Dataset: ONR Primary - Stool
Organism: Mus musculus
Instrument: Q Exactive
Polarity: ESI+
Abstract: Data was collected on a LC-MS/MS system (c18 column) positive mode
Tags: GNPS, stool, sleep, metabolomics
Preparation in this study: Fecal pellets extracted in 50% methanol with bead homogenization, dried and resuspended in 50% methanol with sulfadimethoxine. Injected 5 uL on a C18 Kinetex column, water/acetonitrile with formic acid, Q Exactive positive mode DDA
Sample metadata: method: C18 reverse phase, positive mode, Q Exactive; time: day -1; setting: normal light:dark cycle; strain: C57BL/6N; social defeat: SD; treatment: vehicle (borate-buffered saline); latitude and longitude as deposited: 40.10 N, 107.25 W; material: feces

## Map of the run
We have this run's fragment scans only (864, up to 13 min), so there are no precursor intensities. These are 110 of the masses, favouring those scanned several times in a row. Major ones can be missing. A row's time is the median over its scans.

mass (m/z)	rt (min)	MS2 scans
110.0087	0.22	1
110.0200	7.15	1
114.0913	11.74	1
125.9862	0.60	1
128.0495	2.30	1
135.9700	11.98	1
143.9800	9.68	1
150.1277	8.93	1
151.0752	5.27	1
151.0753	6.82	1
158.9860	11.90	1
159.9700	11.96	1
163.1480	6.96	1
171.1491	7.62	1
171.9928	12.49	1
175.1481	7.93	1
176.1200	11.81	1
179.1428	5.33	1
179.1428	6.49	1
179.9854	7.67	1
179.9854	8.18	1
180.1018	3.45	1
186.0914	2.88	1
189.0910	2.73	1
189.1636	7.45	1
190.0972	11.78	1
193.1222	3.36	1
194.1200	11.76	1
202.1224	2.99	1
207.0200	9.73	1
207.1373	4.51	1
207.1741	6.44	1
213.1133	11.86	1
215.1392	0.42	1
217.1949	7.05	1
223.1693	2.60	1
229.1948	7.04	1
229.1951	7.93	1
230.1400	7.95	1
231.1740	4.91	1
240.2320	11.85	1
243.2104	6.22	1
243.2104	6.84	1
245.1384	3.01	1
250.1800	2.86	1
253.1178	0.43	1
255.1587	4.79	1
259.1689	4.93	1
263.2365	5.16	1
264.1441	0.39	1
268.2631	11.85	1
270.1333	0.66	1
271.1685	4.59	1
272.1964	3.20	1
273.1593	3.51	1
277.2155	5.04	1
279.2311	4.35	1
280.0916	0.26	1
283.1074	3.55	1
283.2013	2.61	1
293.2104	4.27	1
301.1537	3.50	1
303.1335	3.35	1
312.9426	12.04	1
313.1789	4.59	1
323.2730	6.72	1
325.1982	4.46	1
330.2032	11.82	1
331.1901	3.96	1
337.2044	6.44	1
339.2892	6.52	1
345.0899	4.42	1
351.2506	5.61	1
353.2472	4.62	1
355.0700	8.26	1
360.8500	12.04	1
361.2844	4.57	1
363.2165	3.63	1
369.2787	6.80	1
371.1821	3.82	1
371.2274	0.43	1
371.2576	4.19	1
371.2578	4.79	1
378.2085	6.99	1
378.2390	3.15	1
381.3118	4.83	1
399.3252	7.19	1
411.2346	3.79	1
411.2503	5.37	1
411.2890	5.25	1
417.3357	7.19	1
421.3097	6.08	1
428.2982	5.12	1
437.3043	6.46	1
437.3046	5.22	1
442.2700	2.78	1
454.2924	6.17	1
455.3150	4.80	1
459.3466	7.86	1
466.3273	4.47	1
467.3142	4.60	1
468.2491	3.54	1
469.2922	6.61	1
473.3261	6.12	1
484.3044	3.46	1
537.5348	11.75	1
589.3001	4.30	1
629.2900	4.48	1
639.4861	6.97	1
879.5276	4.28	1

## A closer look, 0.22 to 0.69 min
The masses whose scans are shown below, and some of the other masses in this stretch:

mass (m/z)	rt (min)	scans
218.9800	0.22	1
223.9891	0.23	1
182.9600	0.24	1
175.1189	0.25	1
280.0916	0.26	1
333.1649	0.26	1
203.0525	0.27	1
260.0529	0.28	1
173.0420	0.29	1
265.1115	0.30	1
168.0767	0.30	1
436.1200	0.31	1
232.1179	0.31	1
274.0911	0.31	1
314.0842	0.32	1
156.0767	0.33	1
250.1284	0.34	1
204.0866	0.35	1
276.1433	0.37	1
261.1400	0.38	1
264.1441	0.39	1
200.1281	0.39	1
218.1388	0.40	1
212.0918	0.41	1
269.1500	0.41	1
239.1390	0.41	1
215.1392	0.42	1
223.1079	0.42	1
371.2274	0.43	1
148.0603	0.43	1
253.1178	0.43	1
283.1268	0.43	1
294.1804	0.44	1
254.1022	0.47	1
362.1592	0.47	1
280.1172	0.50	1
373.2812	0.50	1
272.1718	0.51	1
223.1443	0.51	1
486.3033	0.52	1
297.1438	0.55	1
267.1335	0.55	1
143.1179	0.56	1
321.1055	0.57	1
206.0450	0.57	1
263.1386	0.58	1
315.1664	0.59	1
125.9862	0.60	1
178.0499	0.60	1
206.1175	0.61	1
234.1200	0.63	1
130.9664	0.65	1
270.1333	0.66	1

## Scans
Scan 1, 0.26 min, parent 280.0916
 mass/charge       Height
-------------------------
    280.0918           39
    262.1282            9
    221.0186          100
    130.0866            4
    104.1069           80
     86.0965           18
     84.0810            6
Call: Best structure, with high confidence: Glycero-3-phosphocholine, C[N+](C)(C)CCOP(=O)([O-])OCC(O)CO (C8H20NO6P, [M+Na]+). Class: Glycerophospholipids.
Peaks: 280.0918 = precursor; 221.0186 = C5H11NaO6P+ from *CCOP(=O)([O-])OCC(O)CO; 130.0866 = C6H12NO2+; 104.1069 = C5H14NO+ choline; 86.0965 = C5H12N+; 84.0810 = C5H10N+
Ranked candidates for C8H20NO6P [M+Na]+: 0.97 Glycero-3-phosphocholine, C[N+](C)(C)CCOP(=O)([O-])OCC(O)CO; 0.03 none of these

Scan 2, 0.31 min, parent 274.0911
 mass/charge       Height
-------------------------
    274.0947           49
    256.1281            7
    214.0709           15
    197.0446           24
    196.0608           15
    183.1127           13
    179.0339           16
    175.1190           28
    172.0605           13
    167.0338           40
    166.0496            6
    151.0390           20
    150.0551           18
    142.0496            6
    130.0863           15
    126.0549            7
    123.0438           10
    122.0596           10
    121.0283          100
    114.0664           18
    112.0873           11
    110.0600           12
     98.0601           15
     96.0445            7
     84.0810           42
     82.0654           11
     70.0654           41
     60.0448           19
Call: The ion is C11H16NO7+.
Peaks: 274.0947 = precursor; 214.0709 = C9H12NO5+ (loss of C2H4O2); 197.0446 = C9H9O5+ (loss of C2H7NO2); 196.0608 = C9H10NO4+ (loss of C2H6O3); 179.0339 = C9H7O4+; 172.0605 = C7H10NO4+; 167.0338 = C8H7O4+; 166.0496 = C8H8NO3+; 151.0390 = C8H7O3+; 150.0551 = C8H8NO2+; 142.0496 = C6H8NO3+; 130.0863 = C6H12NO2+; 126.0549 = C6H8NO2+; 123.0438 = C7H7O2+; 122.0596 = C7H8NO+; 121.0283 = C7H5O2+; 110.0600 = C6H8NO+; 98.0601 = C5H8NO+; 96.0445 = C5H6NO+; 84.0810 = C5H10N+; 82.0654 = C5H8N+; 70.0654 = C4H8N+; 60.0448 = C2H6NO+

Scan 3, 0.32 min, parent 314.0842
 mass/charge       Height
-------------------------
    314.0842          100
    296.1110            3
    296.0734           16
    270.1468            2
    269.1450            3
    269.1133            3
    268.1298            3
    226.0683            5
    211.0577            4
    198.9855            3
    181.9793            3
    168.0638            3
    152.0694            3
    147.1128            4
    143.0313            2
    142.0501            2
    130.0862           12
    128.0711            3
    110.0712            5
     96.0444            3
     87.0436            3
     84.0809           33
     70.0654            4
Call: The ion is C11H17NNaO8+. This ion alone may not settle the call.
Peaks: 314.0842 = precursor; 296.0734 = C11H15NNaO7+ (loss of H2O); 226.0683 = C8H13NNaO5+ (loss of C3H4O3); 211.0577 = C8H12NaO5+; 198.9855 = C5H4NaO7+; 168.0638 = C6H11NNaO3+; 143.0313 = C4H8NaO4+; 142.0501 = C6H8NO3+; 130.0862 = C6H12NO2+; 128.0711 = C6H10NO2+; 96.0444 = C5H6NO+; 87.0436 = C4H7O2+; 84.0809 = C5H10N+; 70.0654 = C4H8N+

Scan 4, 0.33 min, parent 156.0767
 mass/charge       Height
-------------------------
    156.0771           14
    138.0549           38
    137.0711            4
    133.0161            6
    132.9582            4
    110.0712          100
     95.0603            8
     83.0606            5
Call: Best structure, with high confidence: histidine, NC(Cc1c[nH]cn1)C(=O)O (C6H9N3O2, [M+H]+).
Peaks: 156.0771 = precursor; 110.0712 = C5H8N3+ histidine immonium; 95.0603 = C5H7N2+ (loss of CH3NO2); 83.0606 = C4H7N2+ from *Cc1c[nH]cn1
Ranked candidates for C6H9N3O2 [M+H]+: 0.93 histidine, NC(Cc1c[nH]cn1)C(=O)O; 0.07 none of these

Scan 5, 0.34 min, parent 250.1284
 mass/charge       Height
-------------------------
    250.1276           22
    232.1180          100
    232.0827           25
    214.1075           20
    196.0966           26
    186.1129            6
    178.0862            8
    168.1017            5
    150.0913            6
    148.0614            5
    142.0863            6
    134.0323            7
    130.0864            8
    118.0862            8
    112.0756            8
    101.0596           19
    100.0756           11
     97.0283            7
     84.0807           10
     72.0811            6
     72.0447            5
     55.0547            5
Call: Likely formula C10H19NO6 ([M+H]+, ion C10H20NO6+).
Peaks: 250.1276 = precursor; 232.1180 = C10H18NO5+ (loss of H2O); 214.1075 = C10H16NO4+ (loss of 2 H2O); 196.0966 = C10H14NO3+ (loss of 3 H2O); 186.1129 = C9H16NO3+ (loss of CH2O2 + H2O); 178.0862 = C10H12NO2+; 168.1017 = C9H14NO2+; 150.0913 = C9H12NO+; 142.0863 = C7H12NO2+; 130.0864 = C6H12NO2+; 118.0862 = C5H12NO2+; 112.0756 = C6H10NO+; 101.0596 = C5H9O2+; 100.0756 = C5H10NO+; 97.0283 = C5H5O2+; 84.0807 = C5H10N+; 72.0811 = C4H10N+; 72.0447 = C3H6NO+; 55.0547 = C4H7+
Ranked candidates for C10H19NO6 [M+H]+: 0.22 O=C(O)CCCCNCC1(O)OCC(O)C1O; 0.07 O=C(O)CCCCNCC(=O)C(O)C(O)CO (in silico); 0.71 none of these

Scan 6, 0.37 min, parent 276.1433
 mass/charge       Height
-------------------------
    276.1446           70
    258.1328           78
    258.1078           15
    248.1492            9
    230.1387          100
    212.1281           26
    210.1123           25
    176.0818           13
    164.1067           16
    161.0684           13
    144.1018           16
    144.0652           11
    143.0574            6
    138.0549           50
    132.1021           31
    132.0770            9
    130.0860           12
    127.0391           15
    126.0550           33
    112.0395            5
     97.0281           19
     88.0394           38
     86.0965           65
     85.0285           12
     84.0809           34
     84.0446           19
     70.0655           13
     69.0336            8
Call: The ion is C12H22NO6+. Class: Carboxylic acids and derivatives.
Peaks: 276.1446 = precursor; 258.1328 = C12H20NO5+ (loss of H2O); 248.1492 = C11H22NO5+ (loss of CO); 230.1387 = C11H20NO4+ (loss of CH2O2); 212.1281 = C11H18NO3+ (loss of CH2O2 + H2O); 210.1123 = C11H16NO3+; 164.1067 = C10H14NO+; 144.1018 = C7H14NO2+; 144.0652 = C6H10NO3+; 138.0549 = C7H8NO2+; 132.1021 = C6H14NO2+; 130.0860 = C6H12NO2+; 127.0391 = C6H7O3+; 126.0550 = C6H8NO2+; 112.0395 = C5H6NO2+; 97.0281 = C5H5O2+; 88.0394 = C3H6NO2+; 86.0965 = C5H12N+; 85.0285 = C4H5O2+; 84.0809 = C5H10N+; 84.0446 = C4H6NO+; 70.0655 = C4H8N+; 69.0336 = C4H5O+
Ranked candidates for C12H23NO7 [M+H-H2O]+: 0.25 CC(C)CC(NC(C=O)C(O)C(O)C(O)CO)C(=O)O; 0.06 CC(C)CC(NCC(=O)C(O)C(O)C(O)CO)C(=O)O; 0.69 none of these

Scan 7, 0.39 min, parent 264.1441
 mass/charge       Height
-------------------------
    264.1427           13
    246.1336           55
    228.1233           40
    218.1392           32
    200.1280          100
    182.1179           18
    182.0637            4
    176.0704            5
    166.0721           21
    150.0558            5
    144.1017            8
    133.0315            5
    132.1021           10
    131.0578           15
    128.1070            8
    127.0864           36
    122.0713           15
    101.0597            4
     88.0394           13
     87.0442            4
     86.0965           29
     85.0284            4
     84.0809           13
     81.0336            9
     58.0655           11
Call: Best ion formula, uncertain: C11H22NO6+.
Peaks: 264.1427 = precursor; 246.1336 = C11H20NO5+ (loss of H2O); 228.1233 = C11H18NO4+ (loss of 2 H2O); 218.1392 = C10H20NO4+ (loss of CH2O2); 200.1280 = C10H18NO3+ (loss of CH2O2 + H2O); 182.1179 = C10H16NO2+; 176.0704 = C10H10NO2+; 150.0558 = C8H8NO2+; 144.1017 = C7H14NO2+; 132.1021 = C6H14NO2+; 128.1070 = C7H14NO+; 101.0597 = C5H9O2+; 88.0394 = C3H6NO2+; 87.0442 = C4H7O2+; 86.0965 = C5H12N+; 85.0284 = C4H5O2+; 84.0809 = C5H10N+; 81.0336 = C5H5O+; 58.0655 = C3H8N+
Ranked candidates for C11H21NO6 [M+H]+: 0.32 CC(C)CC(NCC(=O)C(O)C(O)CO)C(=O)O; 0.68 none of these

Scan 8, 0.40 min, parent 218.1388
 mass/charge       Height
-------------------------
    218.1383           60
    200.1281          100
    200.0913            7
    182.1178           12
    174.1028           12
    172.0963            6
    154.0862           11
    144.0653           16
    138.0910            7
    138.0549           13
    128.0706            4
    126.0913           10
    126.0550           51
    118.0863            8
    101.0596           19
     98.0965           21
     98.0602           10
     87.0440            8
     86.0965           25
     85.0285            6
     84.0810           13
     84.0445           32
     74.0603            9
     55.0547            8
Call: The ion is C10H20NO4+.
Peaks: 218.1383 = precursor; 200.1281 = C10H18NO3+ (loss of H2O); 182.1178 = C10H16NO2+ (loss of 2 H2O); 172.0963 = C8H14NO3+ (loss of C2H6O); 154.0862 = C8H12NO2+; 144.0653 = C6H10NO3+ (loss of C4H10O); 138.0910 = C8H12NO+; 138.0549 = C7H8NO2+; 128.0706 = C6H10NO2+ (loss of C4H10O2); 126.0913 = C7H12NO+ (loss of C3H8O3); 118.0863 = C5H12NO2+; 101.0596 = C5H9O2+; 98.0965 = C6H12N+; 98.0602 = C5H8NO+; 87.0440 = C4H7O2+; 86.0965 = C5H12N+; 85.0285 = C4H5O2+; 84.0810 = C5H10N+; 84.0445 = C4H6NO+; 74.0603 = C3H8NO+; 55.0547 = C4H7+

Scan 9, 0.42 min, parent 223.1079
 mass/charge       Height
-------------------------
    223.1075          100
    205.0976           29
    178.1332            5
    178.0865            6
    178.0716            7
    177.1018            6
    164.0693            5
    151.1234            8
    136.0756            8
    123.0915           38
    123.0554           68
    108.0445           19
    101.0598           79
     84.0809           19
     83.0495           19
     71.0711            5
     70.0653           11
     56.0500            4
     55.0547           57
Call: The ion is C11H15N2O3+.
Peaks: 223.1075 = precursor; 205.0976 = C11H13N2O2+ (loss of H2O); 178.0865 = C10H12NO2+ (loss of CH3NO); 177.1018 = C10H13N2O+ (loss of CH2O2); 151.1234 = C9H15N2+ (loss of C2O3); 136.0756 = C8H10NO+ (loss of C3H5NO2); 123.0915 = C7H11N2+; 123.0554 = C6H7N2O+; 108.0445 = C6H6NO+; 101.0598 = C5H9O2+; 84.0809 = C5H10N+; 83.0495 = C5H7O+; 70.0653 = C4H8N+; 56.0500 = C3H6N+; 55.0547 = C4H7+

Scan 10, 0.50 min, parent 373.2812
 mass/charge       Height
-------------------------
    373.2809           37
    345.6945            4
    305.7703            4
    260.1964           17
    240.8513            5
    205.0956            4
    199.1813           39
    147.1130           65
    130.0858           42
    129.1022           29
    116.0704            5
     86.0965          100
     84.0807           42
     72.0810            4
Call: Neutral formula C18H36N4O4 ([M+H]+); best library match isoleucylisoleucyllysine, SMILES CCC(C)C(N)C(=O)NC(C(=O)NC(CCCCN)C(=O)O)C(C)CC. No standard was run, so an isomer is possible.
Peaks: 373.2809 = precursor; 260.1964 = C12H26N3O3+; 199.1813 = C11H23N2O+; 147.1130 = C6H15N2O2+; 130.0858 = C6H12NO2+; 129.1022 = C6H13N2O+; 116.0704 = C5H10NO2+; 86.0965 = C5H12N+; 84.0807 = C5H10N+; 72.0810 = C4H10N+

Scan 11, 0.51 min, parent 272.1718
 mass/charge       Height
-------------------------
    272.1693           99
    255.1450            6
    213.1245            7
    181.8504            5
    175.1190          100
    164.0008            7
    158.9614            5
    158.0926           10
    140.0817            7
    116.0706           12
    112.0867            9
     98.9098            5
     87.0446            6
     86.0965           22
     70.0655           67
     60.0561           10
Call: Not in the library, but it fragments like 2-(2-amino-5-carbamimidamidopentanamido)-3-methylpentanoic acid (CCC(C)C(NC(=O)C(N)CCCN=C(N)N)C(=O)O) offset by -16.0313 = -CH4. So [M+H]+ of C11H21N5O3. The scaffold is a hypothesis.
Peaks: 272.1693 = precursor; 255.1450 = C11H19N4O3+ (loss of NH3); 175.1190 = C6H15N4O2+ (loss of C5H7NO); 158.0926 = C6H12N3O2+; 140.0817 = C6H10N3O+; 116.0706 = C5H10NO2+; 112.0867 = C5H10N3+; 86.0965 = C5H12N+; 70.0655 = C4H8N+

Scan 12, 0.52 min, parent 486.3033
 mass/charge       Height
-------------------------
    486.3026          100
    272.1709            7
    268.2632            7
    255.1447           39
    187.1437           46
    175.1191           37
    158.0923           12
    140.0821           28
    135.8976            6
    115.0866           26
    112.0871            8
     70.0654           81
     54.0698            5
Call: Likely formula C21H39N7O6 ([M+H]+, ion C21H40N7O6+).
Peaks: 486.3026 = precursor; 272.1709 = C11H22N5O3+; 268.2632 = C17H34NO+; 255.1447 = C11H19N4O3+; 187.1437 = C9H19N2O2+; 175.1191 = C6H15N4O2+; 158.0923 = C6H12N3O2+; 140.0821 = C6H10N3O+; 115.0866 = C5H11N2O+; 112.0871 = C5H10N3+; 70.0654 = C4H8N+

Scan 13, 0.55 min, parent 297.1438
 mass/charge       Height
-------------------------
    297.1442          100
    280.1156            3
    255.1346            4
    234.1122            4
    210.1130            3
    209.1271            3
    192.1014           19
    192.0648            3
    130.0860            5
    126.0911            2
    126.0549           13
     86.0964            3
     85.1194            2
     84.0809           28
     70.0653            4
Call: Likely formula C14H20N2O5 ([M+H]+, ion C14H21N2O5+).
Peaks: 297.1442 = precursor; 255.1346 = C12H19N2O4+ (loss of C2H2O); 234.1122 = C13H16NO3+ (loss of CH5NO2); 210.1130 = C11H16NO3+ (loss of C3H5NO2); 192.1014 = C11H14NO2+; 192.0648 = C10H10NO3+; 130.0860 = C6H12NO2+; 126.0911 = C7H12NO+; 126.0549 = C6H8NO2+; 86.0964 = C5H12N+; 84.0809 = C5H10N+; 70.0653 = C4H8N+
Ranked candidates for C14H20N2O5 [M+H]+: 0.11 CC(=O)NC(CCCCn1cc(O)c(=O)cc1C)C(=O)O (in silico); 0.07 CC(=O)NC(CCCCn1ccc(=O)c(O)c1C)C(=O)O (in silico); 0.82 none of these

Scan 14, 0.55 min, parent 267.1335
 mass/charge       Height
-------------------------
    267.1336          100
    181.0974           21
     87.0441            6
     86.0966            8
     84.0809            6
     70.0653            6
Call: Likely formula C13H18N2O4 ([M+H]+, ion C13H19N2O4+).
Peaks: 267.1336 = precursor; 181.0974 = C9H13N2O2+ (loss of C4H6O2); 87.0441 = C4H7O2+; 86.0966 = C5H12N+; 84.0809 = C5H10N+; 70.0653 = C4H8N+
Ranked candidates for C13H18N2O4 [M+H]+: 0.11 COC(=O)CCn1cc2c(n1)CCC1(C2)OCCO1; 0.89 none of these

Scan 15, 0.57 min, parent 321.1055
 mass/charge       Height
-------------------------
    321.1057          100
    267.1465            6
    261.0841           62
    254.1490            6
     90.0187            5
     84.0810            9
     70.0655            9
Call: Best ion formula, uncertain: C13H18N2NaO6+. This scan alone may not settle the call.
Peaks: 321.1057 = precursor; 261.0841 = C11H14N2NaO4+ (loss of C2H4O2); 90.0187 = C2H4NO3+; 84.0810 = C5H10N+; 70.0655 = C4H8N+

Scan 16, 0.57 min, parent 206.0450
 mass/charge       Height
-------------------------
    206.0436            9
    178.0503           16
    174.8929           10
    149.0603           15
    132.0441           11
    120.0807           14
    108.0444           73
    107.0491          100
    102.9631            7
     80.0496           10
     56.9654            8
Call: Best ion formula, uncertain: C10H8NO4+.
Peaks: 206.0436 = precursor; 178.0503 = C9H8NO3+ (loss of CO); 132.0441 = C8H6NO+ (loss of C2H2O3); 108.0444 = C6H6NO+ (loss of C4H2O3); 107.0491 = C7H7O+ (loss of C3HNO3)
Ranked candidates for C10H7NO4 [M+H]+: 0.42 xanthurenic acid, O=C(O)c1cc(O)c2cccc(O)c2n1; 0.58 none of these

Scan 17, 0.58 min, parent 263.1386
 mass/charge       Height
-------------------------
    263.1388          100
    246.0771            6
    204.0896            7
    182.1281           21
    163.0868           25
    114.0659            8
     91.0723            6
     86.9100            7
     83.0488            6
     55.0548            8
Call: Best ion formula, uncertain: C14H19N2O3+. This ion alone may not settle the call.

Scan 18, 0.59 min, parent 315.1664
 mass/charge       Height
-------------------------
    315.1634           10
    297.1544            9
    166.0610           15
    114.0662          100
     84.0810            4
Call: Likely formula C13H22N4O5 ([M+H]+, ion C13H23N4O5+).
Peaks: 315.1634 = precursor; 297.1544 = C13H21N4O4+ (loss of H2O); 166.0610 = C7H8N3O2+; 114.0662 = C4H8N3O+; 84.0810 = C5H10N+

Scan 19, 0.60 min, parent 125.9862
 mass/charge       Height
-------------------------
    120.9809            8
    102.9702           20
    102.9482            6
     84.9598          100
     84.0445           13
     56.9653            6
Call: Reads as calcium adduct ion (CaC3H4NO2+).

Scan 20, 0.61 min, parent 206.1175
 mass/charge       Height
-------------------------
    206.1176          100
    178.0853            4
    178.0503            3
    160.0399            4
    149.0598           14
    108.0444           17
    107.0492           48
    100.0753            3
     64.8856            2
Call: Likely formula C12H15NO2 ([M+H]+, ion C12H16NO2+).
Peaks: 206.1176 = precursor; 178.0853 = C10H12NO2+ (loss of C2H4); 149.0598 = C9H9O2+ (loss of C3H7N); 108.0444 = C6H6NO+ (loss of C6H10O); 107.0492 = C7H7O+ (loss of C5H9NO); 100.0753 = C5H10NO+
Ranked candidates: 0.26 N-cyclopropyl-3-(4-hydroxyphenyl)propanamide, O=C(CCc1ccc(O)cc1)NC1CC1 as [M+H]+; 0.03 O=C(CCc1ccc(O)cc1)NCCCO as [M+H-H2O]+ (in silico); 0.71 none of these

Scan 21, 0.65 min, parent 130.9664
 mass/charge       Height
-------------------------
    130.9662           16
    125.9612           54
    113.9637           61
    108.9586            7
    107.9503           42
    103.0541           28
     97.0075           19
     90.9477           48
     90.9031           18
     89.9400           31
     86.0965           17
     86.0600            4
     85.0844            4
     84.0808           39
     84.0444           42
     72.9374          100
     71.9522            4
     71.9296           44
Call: Reads as inorganic or metal-containing ion.

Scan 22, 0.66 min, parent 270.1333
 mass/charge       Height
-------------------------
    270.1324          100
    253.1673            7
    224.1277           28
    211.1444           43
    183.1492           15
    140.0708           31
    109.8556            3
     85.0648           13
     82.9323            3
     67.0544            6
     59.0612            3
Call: Best ion formula, uncertain: C13H20NO5+. This scan alone may not settle the call.
Peaks: 270.1324 = precursor; 224.1277 = C12H18NO3+ (loss of CH2O2); 140.0708 = C7H10NO2+; 85.0648 = C5H9O+; 67.0544 = C5H7+

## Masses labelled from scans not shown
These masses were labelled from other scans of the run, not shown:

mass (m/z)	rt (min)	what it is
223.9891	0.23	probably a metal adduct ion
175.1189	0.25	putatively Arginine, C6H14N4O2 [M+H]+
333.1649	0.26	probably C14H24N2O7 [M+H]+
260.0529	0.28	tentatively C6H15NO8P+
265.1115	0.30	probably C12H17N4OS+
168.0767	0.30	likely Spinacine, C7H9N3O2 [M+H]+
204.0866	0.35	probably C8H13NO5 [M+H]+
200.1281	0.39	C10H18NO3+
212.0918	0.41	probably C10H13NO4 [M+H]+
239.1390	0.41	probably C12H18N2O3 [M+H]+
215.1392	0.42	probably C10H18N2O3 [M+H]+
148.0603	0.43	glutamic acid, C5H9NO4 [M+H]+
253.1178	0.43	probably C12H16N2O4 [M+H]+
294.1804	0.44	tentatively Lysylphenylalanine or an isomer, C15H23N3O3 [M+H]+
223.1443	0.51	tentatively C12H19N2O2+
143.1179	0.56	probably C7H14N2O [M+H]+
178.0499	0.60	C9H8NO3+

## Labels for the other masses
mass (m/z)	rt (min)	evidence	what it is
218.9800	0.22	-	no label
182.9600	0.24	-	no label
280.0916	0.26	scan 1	Glycero-3-phosphocholine, C8H20NO6P [M+Na]+
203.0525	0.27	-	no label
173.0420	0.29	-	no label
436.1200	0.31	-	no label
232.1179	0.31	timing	probably [M+H-H2O]+ of the molecule that gives 250.1284 (C10H19NO6)
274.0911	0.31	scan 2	C11H16NO7+
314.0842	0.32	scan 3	probably C11H17NNaO8+
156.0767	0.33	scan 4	histidine, C6H9N3O2 [M+H]+
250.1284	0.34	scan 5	probably C10H19NO6 [M+H]+
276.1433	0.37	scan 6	C12H22NO6+
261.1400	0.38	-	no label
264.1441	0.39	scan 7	tentatively C11H22NO6+
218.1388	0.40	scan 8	C10H20NO4+
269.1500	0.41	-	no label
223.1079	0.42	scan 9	C11H15N2O3+
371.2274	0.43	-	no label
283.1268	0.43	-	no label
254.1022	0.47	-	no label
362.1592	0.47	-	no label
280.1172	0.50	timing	probably [M+H-NH3]+ of the molecule that gives 297.1438 (C14H20N2O5)
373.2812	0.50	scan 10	putatively isoleucylisoleucyllysine or an isomer, C18H36N4O4 [M+H]+
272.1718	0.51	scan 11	probably C11H21N5O3 [M+H]+
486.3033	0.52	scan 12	probably C21H39N7O6 [M+H]+
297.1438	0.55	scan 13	probably C14H20N2O5 [M+H]+
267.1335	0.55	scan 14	probably C13H18N2O4 [M+H]+
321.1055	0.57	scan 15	tentatively C13H18N2NaO6+
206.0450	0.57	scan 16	tentatively C10H8NO4+
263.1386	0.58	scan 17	tentatively C14H19N2O3+
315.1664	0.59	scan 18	probably C13H22N4O5 [M+H]+
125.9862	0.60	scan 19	probably a calcium adduct ion
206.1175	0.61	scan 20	probably C12H15NO2 [M+H]+
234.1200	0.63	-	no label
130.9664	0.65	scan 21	probably an inorganic or metal-containing ion
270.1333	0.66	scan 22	tentatively C13H20NO5+

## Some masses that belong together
- At 0.34 min, 2 masses probably come from one molecule, C10H19NO6: 250.1284 [M+H]+ and 232.1179 [M+H-H2O]+.
- At 0.55 min, 2 masses probably come from one molecule, C14H20N2O5: 297.1438 [M+H]+ and 280.1172 [M+H-NH3]+.